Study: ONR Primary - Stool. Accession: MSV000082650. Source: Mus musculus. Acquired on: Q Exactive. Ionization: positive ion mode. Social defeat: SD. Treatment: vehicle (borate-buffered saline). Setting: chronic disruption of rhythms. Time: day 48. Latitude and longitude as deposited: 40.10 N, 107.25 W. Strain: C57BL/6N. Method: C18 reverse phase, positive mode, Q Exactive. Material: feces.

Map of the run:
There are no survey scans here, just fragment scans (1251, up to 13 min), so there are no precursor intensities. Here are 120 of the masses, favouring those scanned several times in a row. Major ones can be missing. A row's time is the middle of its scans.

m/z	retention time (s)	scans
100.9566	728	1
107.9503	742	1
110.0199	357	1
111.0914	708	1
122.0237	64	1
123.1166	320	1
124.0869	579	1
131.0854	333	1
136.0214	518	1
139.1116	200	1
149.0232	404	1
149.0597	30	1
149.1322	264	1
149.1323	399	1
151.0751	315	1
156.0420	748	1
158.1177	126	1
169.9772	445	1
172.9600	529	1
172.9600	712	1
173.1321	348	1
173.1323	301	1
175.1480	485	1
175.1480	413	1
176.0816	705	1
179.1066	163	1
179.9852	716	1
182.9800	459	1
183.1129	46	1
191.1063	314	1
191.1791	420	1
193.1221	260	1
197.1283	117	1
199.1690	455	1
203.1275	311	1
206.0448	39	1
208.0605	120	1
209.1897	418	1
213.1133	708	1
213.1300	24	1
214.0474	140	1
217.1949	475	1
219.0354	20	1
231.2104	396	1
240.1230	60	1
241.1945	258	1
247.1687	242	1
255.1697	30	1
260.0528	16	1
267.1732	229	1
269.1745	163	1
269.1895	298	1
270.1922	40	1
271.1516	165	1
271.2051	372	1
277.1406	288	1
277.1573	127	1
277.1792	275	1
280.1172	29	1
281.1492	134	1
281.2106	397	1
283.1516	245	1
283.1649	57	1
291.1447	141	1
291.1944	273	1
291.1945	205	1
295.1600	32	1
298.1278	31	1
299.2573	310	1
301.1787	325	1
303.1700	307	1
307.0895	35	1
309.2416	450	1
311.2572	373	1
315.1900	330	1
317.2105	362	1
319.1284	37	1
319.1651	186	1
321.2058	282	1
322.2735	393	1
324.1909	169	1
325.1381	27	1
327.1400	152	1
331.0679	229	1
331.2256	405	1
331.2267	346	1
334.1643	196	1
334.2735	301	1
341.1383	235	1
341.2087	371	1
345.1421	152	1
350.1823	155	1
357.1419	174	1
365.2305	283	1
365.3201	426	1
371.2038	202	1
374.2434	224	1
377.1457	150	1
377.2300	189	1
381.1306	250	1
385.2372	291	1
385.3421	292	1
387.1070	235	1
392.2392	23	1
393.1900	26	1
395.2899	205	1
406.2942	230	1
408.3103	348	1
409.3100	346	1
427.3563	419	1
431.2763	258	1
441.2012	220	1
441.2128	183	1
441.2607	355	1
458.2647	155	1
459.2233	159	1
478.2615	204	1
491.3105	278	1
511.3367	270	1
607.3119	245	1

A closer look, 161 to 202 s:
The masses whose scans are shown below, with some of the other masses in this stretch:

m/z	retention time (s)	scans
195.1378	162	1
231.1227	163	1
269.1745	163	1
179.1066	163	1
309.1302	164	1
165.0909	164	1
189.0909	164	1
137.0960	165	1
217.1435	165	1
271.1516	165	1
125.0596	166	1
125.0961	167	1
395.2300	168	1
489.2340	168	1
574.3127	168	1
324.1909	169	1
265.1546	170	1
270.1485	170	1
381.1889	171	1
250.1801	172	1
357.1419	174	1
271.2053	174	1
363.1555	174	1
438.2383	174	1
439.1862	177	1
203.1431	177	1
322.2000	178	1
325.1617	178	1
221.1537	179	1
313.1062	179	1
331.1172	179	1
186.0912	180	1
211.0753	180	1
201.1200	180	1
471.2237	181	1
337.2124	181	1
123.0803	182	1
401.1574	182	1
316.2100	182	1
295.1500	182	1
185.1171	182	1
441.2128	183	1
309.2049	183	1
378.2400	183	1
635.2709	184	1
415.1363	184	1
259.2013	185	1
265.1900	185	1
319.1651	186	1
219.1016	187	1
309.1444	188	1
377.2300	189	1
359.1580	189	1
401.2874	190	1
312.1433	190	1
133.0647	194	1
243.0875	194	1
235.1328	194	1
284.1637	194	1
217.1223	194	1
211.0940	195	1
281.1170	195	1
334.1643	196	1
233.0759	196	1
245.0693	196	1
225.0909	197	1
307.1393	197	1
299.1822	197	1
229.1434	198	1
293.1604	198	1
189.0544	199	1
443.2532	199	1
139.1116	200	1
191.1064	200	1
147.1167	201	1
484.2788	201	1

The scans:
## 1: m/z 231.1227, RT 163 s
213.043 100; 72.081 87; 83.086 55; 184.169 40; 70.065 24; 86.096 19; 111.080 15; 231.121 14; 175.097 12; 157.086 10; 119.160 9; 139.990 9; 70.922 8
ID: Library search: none. No formula scored well. By mass alone: 157.086 C8H13O3+, 86.096 C5H12N+, 83.086 C6H11+, 72.081 C4H10N+, 70.065 C4H8N+.

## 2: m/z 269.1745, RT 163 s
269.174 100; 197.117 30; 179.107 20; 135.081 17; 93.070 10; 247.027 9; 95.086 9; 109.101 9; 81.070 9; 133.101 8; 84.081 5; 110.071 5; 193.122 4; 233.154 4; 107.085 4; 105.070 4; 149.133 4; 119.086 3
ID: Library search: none. No formula scored well. Losses from the precursor: 2 H2O to 233.154. By mass alone: 149.133 C11H17+, 135.081 C9H11O+, 133.101 C10H13+, 119.086 C9H11+, 110.071 C5H8N3+, 109.101 C8H13+, 107.085 C8H11+, 105.070 C8H9+, 95.086 C7H11+, 93.070 C7H9+, 84.081 C5H10N+, 81.070 C6H9+.

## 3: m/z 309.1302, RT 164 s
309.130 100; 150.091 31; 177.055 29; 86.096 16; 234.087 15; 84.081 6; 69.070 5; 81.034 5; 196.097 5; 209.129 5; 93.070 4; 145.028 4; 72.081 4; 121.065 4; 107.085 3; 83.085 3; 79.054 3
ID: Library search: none. No formula scored well. By mass alone: 121.065 C8H9O+, 107.085 C8H11+, 93.070 C7H9+, 86.096 C5H12N+, 84.081 C5H10N+, 83.085 C6H11+, 81.034 C5H5O+, 79.054 C6H7+, 72.081 C4H10N+, 69.070 C5H9+.

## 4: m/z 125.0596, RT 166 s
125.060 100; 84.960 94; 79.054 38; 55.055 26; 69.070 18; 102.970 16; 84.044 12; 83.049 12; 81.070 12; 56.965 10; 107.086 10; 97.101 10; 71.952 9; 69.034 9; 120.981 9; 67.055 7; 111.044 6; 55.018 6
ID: Likely formula C7H8O2 ([M+H]+, ion C7H9O2+).

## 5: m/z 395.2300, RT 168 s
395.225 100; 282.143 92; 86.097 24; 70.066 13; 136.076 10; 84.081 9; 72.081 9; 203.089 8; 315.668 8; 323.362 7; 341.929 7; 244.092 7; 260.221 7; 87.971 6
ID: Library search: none. No formula scored well. By mass alone: 136.076 C8H10NO+, 86.097 C5H12N+, 84.081 C5H10N+, 72.081 C4H10N+, 70.066 C4H8N+.

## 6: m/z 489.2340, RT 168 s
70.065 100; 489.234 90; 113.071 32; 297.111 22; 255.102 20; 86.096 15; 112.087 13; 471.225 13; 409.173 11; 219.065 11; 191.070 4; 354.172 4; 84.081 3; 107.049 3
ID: Tentative composition C24H33N4O7+. A better scan would help confirm this. Confidence 0.62.
Assigned peaks: 70.065: C4H8N+ | 86.096: C5H12N+ | 112.087: C5H10N3+ | 113.071: C5H9N2O+ | 219.065: C12H11O4+ | 255.102: C16H15O3+ | 297.111: C18H17O4+ (C6H16N4O3 lost) | 409.173: C18H25N4O7+ (C6H8 lost) | 471.225: C24H31N4O6+ (H2O lost) | 489.234: C24H33N4O7+ (precursor)

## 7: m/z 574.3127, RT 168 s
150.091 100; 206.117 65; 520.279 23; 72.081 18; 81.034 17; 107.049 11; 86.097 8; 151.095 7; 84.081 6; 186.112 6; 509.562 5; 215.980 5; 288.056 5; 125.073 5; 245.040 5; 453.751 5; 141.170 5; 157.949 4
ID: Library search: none. Formula candidates: C31H48N3O3S2+, score 0.19. By mass alone: 150.091 C9H12NO+, 107.049 C7H7O+, 86.097 C5H12N+, 84.081 C5H10N+, 81.034 C5H5O+, 72.081 C4H10N+.

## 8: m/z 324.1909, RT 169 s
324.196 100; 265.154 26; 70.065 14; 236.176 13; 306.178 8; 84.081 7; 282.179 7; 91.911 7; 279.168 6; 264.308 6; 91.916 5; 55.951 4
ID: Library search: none. Formula candidates: C16H26N3O4+, score 0.84. If right, neutral C16H25N3O4, [M+H]+. If C16H26N3O4+: fragment formulas: 265.154 C14H21N2O3+, 236.176 C13H22N3O+, 84.081 C5H10N+, 70.065 C4H8N+.

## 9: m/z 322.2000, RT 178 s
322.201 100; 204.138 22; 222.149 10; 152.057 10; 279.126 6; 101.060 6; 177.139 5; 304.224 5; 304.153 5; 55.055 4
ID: Tentative composition C18H28NO4+. Confidence 0.56.
Assigned peaks: 55.055: C4H7+ | 101.060: C5H9O2+ | 204.138: C13H18NO+ (C5H10O3 lost) | 222.149: C13H20NO2+ (C5H8O2 lost) | 322.201: C18H28NO4+ (precursor)

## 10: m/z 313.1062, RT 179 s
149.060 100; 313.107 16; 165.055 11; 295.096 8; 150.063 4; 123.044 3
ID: Likely formula C18H16O5 ([M+H]+, ion C18H17O5+). Confidence 0.72.
Assigned peaks: 149.060: C9H9O2+ (C9H8O3 lost) | 165.055: C9H9O3+ (C9H8O2 lost) | 295.096: C18H15O4+ (H2O lost) | 313.107: C18H17O5+ (precursor)

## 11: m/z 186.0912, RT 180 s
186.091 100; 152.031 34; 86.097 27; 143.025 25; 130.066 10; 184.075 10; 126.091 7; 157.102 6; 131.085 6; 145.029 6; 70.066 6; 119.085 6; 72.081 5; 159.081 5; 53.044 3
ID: Tentative composition C12H12NO+. A better scan would help confirm this.

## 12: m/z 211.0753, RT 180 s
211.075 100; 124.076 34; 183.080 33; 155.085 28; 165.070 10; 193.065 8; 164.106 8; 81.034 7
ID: The ion is C14H11O2+. Confidence 1.00.
Assigned peaks: 81.034: C5H5O+ (C9H6O lost) | 155.085: C12H11+ (C2O2 lost) | 165.070: C13H9+ (CH2O2 lost) | 183.080: C13H11O+ (CO lost) | 193.065: C14H9O+ (H2O lost) | 211.075: C14H11O2+ (precursor)

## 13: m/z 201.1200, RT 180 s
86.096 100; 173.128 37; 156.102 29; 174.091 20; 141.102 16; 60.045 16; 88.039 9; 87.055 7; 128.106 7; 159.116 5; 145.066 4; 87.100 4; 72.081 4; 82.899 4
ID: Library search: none. No formula scored well. By mass alone: 86.096 C5H12N+, 60.045 C2H6NO+.

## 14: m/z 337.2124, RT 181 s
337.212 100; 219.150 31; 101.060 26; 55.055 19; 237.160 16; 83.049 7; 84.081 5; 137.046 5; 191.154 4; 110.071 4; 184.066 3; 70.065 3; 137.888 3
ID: Tentative composition C18H29N2O4+. The call may need more than this one scan. Confidence 0.56.
Assigned peaks: 55.055: C4H7+ | 70.065: C4H8N+ | 83.049: C5H7O+ | 84.081: C5H10N+ | 101.060: C5H9O2+ | 191.154: C12H19N2+ (C6H10O4 lost) | 219.150: C13H19N2O+ (C5H10O3 lost) | 237.160: C13H21N2O2+ (C5H8O2 lost) | 337.212: C18H29N2O4+ (precursor)

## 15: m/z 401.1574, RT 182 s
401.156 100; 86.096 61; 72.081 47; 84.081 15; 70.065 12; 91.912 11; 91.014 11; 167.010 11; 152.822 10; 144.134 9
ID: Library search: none. No formula scored well. By mass alone: 86.096 C5H12N+, 84.081 C5H10N+, 72.081 C4H10N+, 70.065 C4H8N+.

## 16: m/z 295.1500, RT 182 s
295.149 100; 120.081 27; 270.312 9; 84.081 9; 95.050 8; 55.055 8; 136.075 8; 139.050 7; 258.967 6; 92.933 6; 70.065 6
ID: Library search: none. No formula scored well. By mass alone: 95.050 C6H7O+, 84.081 C5H10N+, 70.065 C4H8N+, 55.055 C4H7+.

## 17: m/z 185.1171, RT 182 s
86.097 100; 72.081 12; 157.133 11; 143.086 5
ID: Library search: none. No formula scored well.

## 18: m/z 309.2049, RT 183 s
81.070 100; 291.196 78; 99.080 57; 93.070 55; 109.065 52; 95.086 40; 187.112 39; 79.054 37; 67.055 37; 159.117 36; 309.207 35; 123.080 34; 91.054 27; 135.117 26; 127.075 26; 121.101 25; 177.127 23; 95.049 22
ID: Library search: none. No formula scored well. Losses from the precursor: H2O to 291.196. By mass alone: 159.117 C12H15+, 135.117 C10H15+, 127.075 C7H11O2+, 123.080 C8H11O+, 121.101 C9H13+, 109.065 C7H9O+, 99.080 C6H11O+, 95.086 C7H11+, 93.070 C7H9+, 91.054 C7H7+, 81.070 C6H9+, 79.054 C6H7+, 67.055 C5H7+.

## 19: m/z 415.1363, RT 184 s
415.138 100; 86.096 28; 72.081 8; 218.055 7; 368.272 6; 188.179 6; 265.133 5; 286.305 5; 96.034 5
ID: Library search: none. No formula scored well. By mass alone: 86.096 C5H12N+, 72.081 C4H10N+.

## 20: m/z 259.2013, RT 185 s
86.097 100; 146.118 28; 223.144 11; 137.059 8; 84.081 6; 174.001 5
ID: Tentatively Leu-leu-ome, COC(=O)C(CC(C)C)NC(=O)C(N)CC(C)C or a related isomer (C13H26N2O3, [M+H]+). Confidence 0.51. Likely class: Carboxylic acids and derivatives.
Assigned peaks: 84.081: C5H10N+ (C8H17NO3 lost) | 86.097: C5H12N+ (C8H15NO3 lost) | 137.059: C8H9O2+ | 146.118: C7H16NO2+ (C6H11NO lost)

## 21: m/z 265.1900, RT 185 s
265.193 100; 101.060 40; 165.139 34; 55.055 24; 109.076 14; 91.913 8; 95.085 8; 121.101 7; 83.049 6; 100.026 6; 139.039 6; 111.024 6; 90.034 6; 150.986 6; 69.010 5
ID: Tentative composition C15H25N2O2+. Confidence 0.63.
Assigned peaks: 55.055: C4H7+ | 83.049: C5H7O+ (C10H18N2O lost) | 90.034: C6H4N+ (C9H21NO2 lost) | 95.085: C7H11+ (C8H14N2O2 lost) | 101.060: C5H9O2+ (C10H16N2 lost) | 109.076: C6H9N2+ (C9H16O2 lost) | 121.101: C9H13+ (C6H12N2O2 lost) | 165.139: C10H17N2+ (C5H8O2 lost) | 265.193: C15H25N2O2+ (precursor)

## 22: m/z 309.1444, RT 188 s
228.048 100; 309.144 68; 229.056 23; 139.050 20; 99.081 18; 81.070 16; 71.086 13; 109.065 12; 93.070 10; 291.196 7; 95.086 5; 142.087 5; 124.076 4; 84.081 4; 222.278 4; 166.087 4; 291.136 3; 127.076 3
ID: Tentative composition C15H21N2O5+. The call may need more than this one scan.

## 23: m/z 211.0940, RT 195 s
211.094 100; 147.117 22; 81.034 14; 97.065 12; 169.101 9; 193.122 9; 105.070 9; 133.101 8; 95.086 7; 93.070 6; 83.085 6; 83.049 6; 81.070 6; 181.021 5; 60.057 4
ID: Tentative composition C9H16NaO4+. The call may need more than this one scan. Confidence 0.74.
Assigned peaks: 81.034: C5H5O+ | 81.070: C6H9+ (C3H7NaO4 lost) | 83.049: C5H7O+ (C4H9NaO3 lost) | 83.085: C6H11+ (C3H5NaO4 lost) | 93.070: C7H9+ | 95.086: C7H11+ (C2H5NaO4 lost) | 97.065: C6H9O+ (C3H7NaO3 lost) | 105.070: C8H9+ | 211.094: C9H16NaO4+ (precursor)

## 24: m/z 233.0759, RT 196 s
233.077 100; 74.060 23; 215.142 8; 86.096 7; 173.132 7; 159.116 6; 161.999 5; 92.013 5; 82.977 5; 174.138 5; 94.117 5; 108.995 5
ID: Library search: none. No formula scored well. By mass alone: 74.060 C3H8NO+.

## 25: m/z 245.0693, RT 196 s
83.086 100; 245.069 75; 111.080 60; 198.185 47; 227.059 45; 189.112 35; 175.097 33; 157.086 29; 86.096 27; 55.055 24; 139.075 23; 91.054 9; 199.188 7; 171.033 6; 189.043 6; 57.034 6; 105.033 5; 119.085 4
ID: Reads as metal adduct ion. A better scan would help confirm this. Confidence 0.90.

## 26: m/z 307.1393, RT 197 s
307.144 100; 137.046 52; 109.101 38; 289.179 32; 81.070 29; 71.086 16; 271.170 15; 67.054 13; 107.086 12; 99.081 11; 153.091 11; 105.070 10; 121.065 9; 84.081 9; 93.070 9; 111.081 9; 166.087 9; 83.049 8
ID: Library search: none. No formula scored well. By mass alone: 166.087 C9H12NO2+, 111.081 C7H11O+, 109.101 C8H13+, 107.086 C8H11+, 105.070 C8H9+, 99.081 C6H11O+, 93.070 C7H9+, 84.081 C5H10N+, 83.049 C5H7O+, 81.070 C6H9+, 71.086 C5H11+, 67.054 C5H7+.

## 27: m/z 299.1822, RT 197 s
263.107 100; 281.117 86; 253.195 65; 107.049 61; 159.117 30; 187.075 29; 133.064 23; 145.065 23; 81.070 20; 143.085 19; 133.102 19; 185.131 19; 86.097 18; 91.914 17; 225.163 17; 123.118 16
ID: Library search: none. No formula scored well. By mass alone: 159.117 C12H15+, 143.085 C11H11+, 86.097 C5H12N+, 81.070 C6H9+.

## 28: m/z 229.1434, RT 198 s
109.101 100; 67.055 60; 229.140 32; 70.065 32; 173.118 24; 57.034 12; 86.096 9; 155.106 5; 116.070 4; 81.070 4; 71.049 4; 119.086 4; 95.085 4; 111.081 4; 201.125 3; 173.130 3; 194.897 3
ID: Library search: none. No formula scored well. By mass alone: 173.118 C9H17O3+, 109.101 C8H13+, 86.096 C5H12N+, 70.065 C4H8N+, 67.055 C5H7+, 57.034 C3H5O+.

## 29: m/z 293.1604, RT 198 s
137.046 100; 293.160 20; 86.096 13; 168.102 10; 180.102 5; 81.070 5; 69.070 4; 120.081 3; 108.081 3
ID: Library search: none. Formula candidates: C14H21N4O3+, score 0.81. If right, neutral C14H20N4O3, [M+H]+. If C14H21N4O3+: fragments: 180.102 C10H14NO2+, 168.102 C9H14NO2+, 137.046 C5H5N4O+, 86.096 C5H12N+, 81.070 C6H9+, 69.070 C5H9+.

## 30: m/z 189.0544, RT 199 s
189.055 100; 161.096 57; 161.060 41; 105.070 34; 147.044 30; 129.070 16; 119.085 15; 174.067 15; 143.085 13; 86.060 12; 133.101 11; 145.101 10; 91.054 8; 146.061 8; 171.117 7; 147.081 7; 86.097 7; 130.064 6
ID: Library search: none. No formula scored well. Losses from the precursor: CO to 161.060, C2H2O to 147.044. By mass alone: 129.070 C10H9+, 91.054 C7H7+, 86.060 C4H8NO+.

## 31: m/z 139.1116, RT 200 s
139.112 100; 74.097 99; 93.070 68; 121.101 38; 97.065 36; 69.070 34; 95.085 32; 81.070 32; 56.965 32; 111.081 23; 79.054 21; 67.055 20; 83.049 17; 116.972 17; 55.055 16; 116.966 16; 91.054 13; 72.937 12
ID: The ion is C9H15O+. Confidence 1.00.
Assigned peaks: 55.055: C4H7+ (C5H8O lost) | 67.055: C5H7+ (C4H8O lost) | 69.070: C5H9+ (C4H6O lost) | 79.054: C6H7+ (C3H8O lost) | 81.070: C6H9+ (C3H6O lost) | 83.049: C5H7O+ (C4H8 lost) | 91.054: C7H7+ | 93.070: C7H9+ (C2H6O lost) | 95.085: C7H11+ (C2H4O lost) | 97.065: C6H9O+ (C3H6 lost) | 111.081: C7H11O+ (C2H4 lost) | 121.101: C9H13+ (H2O lost) | 139.112: C9H15O+ (precursor)

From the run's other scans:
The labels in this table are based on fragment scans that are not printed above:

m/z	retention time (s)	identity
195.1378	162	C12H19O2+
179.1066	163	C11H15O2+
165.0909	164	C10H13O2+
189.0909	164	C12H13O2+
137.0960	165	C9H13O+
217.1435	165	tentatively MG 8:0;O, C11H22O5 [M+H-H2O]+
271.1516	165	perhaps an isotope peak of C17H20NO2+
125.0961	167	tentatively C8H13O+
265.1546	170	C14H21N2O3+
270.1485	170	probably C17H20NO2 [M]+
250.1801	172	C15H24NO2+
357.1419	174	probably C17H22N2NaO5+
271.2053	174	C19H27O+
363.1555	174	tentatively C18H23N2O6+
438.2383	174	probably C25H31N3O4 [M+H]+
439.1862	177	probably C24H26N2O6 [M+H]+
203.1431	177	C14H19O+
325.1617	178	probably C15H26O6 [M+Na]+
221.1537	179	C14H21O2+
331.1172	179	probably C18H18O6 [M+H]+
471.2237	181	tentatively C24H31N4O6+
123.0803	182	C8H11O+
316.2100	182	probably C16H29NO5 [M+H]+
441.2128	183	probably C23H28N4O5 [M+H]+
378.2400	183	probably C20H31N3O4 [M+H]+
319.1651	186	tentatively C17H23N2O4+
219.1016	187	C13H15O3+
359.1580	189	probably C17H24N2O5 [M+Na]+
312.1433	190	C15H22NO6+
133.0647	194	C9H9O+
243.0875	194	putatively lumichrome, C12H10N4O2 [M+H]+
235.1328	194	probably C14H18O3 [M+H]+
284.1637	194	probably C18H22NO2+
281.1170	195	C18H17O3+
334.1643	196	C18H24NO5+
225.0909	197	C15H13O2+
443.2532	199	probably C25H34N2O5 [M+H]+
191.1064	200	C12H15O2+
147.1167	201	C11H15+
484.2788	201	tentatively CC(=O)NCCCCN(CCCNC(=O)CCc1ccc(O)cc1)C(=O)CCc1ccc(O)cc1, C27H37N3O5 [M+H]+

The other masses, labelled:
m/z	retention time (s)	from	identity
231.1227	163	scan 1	not assigned
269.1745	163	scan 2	not assigned
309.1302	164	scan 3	not assigned
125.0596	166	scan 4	probably C7H8O2 [M+H]+
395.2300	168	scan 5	not assigned
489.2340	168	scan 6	tentatively C24H33N4O7+
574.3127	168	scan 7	not assigned
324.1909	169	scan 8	not assigned
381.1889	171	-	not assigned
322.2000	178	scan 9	tentatively C18H28NO4+
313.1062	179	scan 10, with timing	probably [M+H-H2O]+ of the molecule that gives 331.1172 (C18H18O6)
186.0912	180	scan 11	tentatively C12H12NO+
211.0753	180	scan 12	C14H11O2+
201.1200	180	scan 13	not assigned
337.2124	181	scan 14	tentatively C18H29N2O4+
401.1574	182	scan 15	not assigned
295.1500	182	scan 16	not assigned
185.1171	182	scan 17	not assigned
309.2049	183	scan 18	not assigned
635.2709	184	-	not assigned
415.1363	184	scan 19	not assigned
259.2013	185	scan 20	tentatively Leu-leu-ome or an isomer, C13H26N2O3 [M+H]+
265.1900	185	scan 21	tentatively C15H25N2O2+
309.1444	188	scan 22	tentatively C15H21N2O5+
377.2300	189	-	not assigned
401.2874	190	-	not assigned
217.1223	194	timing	probably [M+H-H2O]+ of the molecule that gives 235.1328 (C14H18O3)
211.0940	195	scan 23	tentatively C9H16NaO4+
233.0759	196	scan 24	not assigned
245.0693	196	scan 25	probably a metal adduct ion
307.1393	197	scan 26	not assigned
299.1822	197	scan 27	not assigned
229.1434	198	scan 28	not assigned
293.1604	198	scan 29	not assigned
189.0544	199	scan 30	not assigned
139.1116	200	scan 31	C9H15O+

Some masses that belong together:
- At 179 s, 2 masses probably come from one molecule, C18H18O6: 331.1172 [M+H]+ and 313.1062 [M+H-H2O]+.
- At 194 s, 2 masses probably come from one molecule, C14H18O3: 235.1328 [M+H]+ and 217.1223 [M+H-H2O]+.